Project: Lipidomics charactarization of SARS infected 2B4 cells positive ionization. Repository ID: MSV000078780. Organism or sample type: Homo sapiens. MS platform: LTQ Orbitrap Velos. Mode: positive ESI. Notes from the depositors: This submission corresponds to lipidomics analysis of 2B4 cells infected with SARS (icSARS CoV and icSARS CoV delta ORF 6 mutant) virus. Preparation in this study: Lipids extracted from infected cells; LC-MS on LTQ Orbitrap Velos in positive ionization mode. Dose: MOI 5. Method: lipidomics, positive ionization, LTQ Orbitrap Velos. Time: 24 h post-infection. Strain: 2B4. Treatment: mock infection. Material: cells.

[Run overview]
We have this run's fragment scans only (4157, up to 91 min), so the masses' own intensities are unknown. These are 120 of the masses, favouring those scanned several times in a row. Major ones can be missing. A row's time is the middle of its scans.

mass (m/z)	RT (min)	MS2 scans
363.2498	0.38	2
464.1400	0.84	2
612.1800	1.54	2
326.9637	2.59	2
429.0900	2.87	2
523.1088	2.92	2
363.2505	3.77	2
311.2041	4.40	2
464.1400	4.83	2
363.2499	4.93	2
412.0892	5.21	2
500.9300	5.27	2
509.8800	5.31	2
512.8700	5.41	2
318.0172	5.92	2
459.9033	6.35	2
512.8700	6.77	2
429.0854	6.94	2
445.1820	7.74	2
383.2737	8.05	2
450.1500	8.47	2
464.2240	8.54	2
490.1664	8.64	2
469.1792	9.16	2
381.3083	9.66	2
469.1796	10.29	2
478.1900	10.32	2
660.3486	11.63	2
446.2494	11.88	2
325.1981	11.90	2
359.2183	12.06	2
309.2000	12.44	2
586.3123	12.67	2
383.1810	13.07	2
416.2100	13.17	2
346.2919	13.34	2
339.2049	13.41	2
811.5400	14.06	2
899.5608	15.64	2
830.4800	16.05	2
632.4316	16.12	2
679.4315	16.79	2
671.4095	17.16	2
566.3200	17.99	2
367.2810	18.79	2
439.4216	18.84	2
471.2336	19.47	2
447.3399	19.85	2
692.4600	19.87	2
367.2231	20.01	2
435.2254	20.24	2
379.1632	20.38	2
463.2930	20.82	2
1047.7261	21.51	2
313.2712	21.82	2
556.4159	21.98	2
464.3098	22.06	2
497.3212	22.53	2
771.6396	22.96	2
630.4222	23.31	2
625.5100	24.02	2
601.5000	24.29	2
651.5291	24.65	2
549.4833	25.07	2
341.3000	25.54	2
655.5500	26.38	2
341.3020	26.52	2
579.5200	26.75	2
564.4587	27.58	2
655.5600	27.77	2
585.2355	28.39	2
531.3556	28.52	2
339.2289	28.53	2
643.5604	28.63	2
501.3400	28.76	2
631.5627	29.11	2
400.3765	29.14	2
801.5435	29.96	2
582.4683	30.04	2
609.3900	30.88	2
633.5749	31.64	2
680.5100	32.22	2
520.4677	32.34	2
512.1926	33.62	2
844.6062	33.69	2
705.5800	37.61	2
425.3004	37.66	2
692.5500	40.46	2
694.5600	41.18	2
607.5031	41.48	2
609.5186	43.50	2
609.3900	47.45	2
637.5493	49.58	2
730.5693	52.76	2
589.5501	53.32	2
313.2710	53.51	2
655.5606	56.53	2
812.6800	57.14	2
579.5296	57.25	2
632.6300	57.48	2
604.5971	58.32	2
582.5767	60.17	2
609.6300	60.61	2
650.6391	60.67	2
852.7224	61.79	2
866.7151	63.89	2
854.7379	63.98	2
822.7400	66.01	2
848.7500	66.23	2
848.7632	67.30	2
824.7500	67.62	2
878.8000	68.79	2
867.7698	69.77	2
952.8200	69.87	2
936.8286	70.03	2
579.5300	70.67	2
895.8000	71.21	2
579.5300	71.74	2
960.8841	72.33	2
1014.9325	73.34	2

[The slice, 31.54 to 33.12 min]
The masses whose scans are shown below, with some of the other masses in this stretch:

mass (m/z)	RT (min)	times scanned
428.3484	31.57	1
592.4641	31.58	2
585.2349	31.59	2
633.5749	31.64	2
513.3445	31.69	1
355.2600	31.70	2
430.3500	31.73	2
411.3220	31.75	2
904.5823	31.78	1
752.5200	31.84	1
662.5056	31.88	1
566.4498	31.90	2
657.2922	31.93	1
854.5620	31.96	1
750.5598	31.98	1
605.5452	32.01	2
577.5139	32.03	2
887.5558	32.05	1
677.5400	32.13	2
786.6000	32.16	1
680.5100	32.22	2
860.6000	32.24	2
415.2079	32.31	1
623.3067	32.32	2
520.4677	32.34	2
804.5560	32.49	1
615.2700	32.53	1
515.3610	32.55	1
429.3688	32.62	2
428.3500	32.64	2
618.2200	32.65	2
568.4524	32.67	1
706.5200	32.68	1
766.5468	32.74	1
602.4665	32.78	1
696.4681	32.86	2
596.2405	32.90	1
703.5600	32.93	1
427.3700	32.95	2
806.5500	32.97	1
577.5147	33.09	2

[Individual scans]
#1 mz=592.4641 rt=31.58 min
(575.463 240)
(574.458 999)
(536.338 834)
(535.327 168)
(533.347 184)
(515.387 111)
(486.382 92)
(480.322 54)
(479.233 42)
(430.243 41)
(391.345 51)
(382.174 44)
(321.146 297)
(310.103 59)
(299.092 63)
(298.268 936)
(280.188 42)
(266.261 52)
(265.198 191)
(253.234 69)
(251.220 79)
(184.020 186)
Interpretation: Ion formula C32H67NO6P+; adduct and structure open. This scan alone may not settle the call.

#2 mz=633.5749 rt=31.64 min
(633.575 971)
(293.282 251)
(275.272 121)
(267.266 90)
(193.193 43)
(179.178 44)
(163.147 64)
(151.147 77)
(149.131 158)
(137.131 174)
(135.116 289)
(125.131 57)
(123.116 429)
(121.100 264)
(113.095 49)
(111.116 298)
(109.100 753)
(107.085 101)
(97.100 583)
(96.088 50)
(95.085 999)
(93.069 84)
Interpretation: Ion formula probably C41H77O4+.
Annotated peaks: 633.575 precursor | 293.282 C20H37O+ | 275.272 C20H35+ | 267.266 C18H35O+ | 193.193 C14H25+ | 179.178 C13H23+ | 163.147 C12H19+ | 151.147 C11H19+ | 149.131 C11H17+ | 137.131 C10H17+ | 135.116 C10H15+ | 125.131 C9H17+ | 123.116 C9H15+ | 121.100 C9H13+ | 113.095 C7H13O+ | 111.116 C8H15+ | 109.100 C8H13+ | 107.085 C8H11+ | 97.100 C7H13+ | 95.085 C7H11+ | 93.069 C7H9+

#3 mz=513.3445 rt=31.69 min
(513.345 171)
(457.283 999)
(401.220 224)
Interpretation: Ion formula probably C32H50O3P+.
Chance of each structure for C32H49O3P [M+H]+: CC(C)COp1oc2c(C(C)(C)C)cc(C(C)(C)C)cc2c2cc(C(C)(C)C)cc(C(C)(C)C)c2o1: 12% | CCCCOp1oc2c(C(C)(C)C)cc(C(C)(C)C)cc2c2cc(C(C)(C)C)cc(C(C)(C)C)c2o1 (in silico): 8% | CC(C)COp1oc2c(CC(C)C)cc(CC(C)C)cc2c2cc(CC(C)C)cc(CC(C)C)c2o1: 4% | not listed: 76%
Annotated peaks: 513.345 precursor | 457.283 C28H42O3P+ (loss of C4H8) | 401.220 C24H34O3P+ (loss of C8H16)

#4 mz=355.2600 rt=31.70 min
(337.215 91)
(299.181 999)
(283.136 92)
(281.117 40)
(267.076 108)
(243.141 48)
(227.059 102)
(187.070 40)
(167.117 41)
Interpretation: Ion formula probably C24H35O2+. This scan alone may not settle the call. Much of the strong signal is not assigned to this ion.

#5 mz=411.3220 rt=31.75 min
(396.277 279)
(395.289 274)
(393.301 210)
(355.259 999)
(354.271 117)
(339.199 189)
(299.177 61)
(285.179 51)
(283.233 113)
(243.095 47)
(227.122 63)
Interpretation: Ion formula probably C28H43O2+. This scan alone may not settle the call. Much of the strong signal is not assigned to this ion.

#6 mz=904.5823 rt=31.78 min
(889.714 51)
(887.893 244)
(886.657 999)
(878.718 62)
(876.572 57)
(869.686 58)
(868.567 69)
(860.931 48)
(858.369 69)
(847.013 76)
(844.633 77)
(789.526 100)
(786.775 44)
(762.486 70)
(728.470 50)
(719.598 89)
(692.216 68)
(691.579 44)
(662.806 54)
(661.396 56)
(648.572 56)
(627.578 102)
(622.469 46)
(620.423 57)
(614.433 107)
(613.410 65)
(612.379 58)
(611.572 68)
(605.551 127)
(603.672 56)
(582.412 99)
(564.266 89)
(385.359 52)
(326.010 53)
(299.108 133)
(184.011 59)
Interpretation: Ion formula probably C47H87NO13P+. Much of the strong signal is not assigned to this ion.

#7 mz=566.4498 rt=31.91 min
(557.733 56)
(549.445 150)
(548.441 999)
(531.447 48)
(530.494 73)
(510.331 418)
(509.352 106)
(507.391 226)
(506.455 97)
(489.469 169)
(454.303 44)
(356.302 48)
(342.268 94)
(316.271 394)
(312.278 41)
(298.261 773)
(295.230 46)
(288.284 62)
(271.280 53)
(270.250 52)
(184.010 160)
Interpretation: Ion formula C30H65NO6P+; adduct and structure open. This scan alone may not settle the call.

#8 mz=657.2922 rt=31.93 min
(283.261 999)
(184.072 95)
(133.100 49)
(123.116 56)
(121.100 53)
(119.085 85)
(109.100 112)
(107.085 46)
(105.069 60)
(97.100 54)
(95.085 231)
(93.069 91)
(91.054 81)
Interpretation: Formula candidates: C28H49O17+ 0.73. The first would be C28H48O17 as [M+H]+. Assuming C28H49O17+: peaks explained: 283.261 C18H35O2+, 133.100 C10H13+, 123.116 C9H15+, 121.100 C9H13+, 119.085 C9H11+, 109.100 C8H13+, 107.085 C8H11+, 105.069 C8H9+, 97.100 C7H13+, 95.085 C7H11+, 93.069 C7H9+, 91.054 C7H7+.

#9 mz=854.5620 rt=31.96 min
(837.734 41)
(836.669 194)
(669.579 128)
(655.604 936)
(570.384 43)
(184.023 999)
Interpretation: Ion formula probably C50H81NO8P+. This scan alone may not settle the call.

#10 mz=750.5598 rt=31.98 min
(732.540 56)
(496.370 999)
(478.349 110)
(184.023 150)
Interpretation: A weak lead: PC 32:0;O, C40H80NO9P, [M+H]+. This scan alone may not settle the call.
Annotated peaks: 496.370 C25H55NO6P+ | 184.023 C7H6NO5+

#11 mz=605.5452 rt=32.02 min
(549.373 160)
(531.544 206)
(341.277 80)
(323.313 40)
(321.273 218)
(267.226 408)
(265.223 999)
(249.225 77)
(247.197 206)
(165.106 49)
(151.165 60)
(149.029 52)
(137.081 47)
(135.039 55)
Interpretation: Ion formula C39H73O4+; adduct and structure open. This scan alone may not settle the call.

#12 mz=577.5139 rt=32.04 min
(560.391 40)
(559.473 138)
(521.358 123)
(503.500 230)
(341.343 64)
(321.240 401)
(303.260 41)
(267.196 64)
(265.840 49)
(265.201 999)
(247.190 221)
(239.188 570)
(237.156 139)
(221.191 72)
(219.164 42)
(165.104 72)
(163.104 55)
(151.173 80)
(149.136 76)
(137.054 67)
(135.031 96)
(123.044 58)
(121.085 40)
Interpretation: Ion formula probably C37H69O4+.

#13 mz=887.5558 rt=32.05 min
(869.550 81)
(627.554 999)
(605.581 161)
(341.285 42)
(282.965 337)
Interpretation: C45H85NaO13P+; most likely C45H85O13P as [M+Na]+. No structure assigned. Likely class: Glycerophospholipids. This scan alone may not settle the call.

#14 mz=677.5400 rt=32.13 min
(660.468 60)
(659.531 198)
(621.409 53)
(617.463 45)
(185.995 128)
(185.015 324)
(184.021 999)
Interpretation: Ion formula probably C43H74NaO4+. Another ion of the same compound would help confirm this. Much of the strong signal is not assigned to this ion.

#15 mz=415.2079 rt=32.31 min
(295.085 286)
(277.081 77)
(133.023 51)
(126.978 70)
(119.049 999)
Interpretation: Ion formula probably C24H31O6+. Another ion of the same compound would help confirm this.
Annotated peaks: 119.049 C8H7O+

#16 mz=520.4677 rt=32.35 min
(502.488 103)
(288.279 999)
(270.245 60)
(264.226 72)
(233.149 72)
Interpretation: Formula candidates: C33H62NO3+ 0.38.

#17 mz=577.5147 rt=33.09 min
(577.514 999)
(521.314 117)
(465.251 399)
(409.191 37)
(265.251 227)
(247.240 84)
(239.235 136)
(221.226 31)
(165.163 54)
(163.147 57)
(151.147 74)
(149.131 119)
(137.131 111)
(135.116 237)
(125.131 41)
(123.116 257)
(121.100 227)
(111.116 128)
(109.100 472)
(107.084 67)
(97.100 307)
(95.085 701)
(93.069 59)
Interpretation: C37H69O4+; most likely C37H70O5 as [M+H-H2O]+. No structure assigned. Likely class: Glycerolipids.
Annotated peaks: 577.514 precursor | 265.251 C18H33O+ | 247.240 C18H31+ | 239.235 C16H31O+ | 221.226 C16H29+ | 165.163 C12H21+ | 163.147 C12H19+ | 151.147 C11H19+ | 149.131 C11H17+ | 137.131 C10H17+ | 135.116 C10H15+ | 125.131 C9H17+ | 123.116 C9H15+ | 121.100 C9H13+ | 111.116 C8H15+ | 109.100 C8H13+ | 107.084 C8H11+ | 97.100 C7H13+ | 95.085 C7H11+ | 93.069 C7H9+

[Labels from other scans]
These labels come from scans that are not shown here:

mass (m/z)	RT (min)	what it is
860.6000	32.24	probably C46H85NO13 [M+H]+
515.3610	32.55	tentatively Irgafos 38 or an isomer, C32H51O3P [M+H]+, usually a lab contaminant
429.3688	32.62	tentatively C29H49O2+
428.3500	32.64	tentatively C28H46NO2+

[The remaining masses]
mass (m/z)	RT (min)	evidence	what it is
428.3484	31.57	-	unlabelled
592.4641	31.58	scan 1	probably C32H67NO6P+
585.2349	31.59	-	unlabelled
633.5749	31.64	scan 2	tentatively C41H77O4+
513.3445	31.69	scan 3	tentatively C32H50O3P+
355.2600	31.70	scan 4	tentatively C24H35O2+ (the spectrum may be mixed)
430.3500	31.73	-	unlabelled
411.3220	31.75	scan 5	tentatively C28H43O2+ (the spectrum may be mixed)
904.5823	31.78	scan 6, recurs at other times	tentatively C47H87NO13P+ (the spectrum may be mixed) (perhaps background, or a peak's tail)
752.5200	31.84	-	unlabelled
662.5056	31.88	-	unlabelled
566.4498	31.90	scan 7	probably C30H65NO6P+
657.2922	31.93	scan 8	unlabelled
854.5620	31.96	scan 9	tentatively C50H81NO8P+
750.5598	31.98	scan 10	tentatively PC 32:0;O, C40H80NO9P [M+H]+
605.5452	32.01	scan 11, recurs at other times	probably C39H73O4+ (perhaps background, or a peak's tail)
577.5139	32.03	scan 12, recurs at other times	tentatively C37H69O4+ (perhaps background, or a peak's tail)
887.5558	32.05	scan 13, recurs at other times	probably C45H85O13P [M+Na]+ (perhaps background, or a peak's tail)
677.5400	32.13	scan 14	tentatively C43H74NaO4+ (the spectrum may be mixed)
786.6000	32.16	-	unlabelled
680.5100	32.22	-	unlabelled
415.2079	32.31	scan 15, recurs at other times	tentatively C24H31O6+ (perhaps background, or a peak's tail)
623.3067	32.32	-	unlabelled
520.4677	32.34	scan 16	unlabelled
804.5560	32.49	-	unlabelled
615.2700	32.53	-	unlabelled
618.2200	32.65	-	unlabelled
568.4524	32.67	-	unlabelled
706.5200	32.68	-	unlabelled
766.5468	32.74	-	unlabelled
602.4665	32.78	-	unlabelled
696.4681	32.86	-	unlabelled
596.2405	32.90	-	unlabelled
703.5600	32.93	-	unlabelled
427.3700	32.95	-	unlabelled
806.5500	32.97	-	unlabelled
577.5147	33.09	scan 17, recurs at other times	probably C37H70O5 [M+H-H2O]+ (perhaps background, or a peak's tail)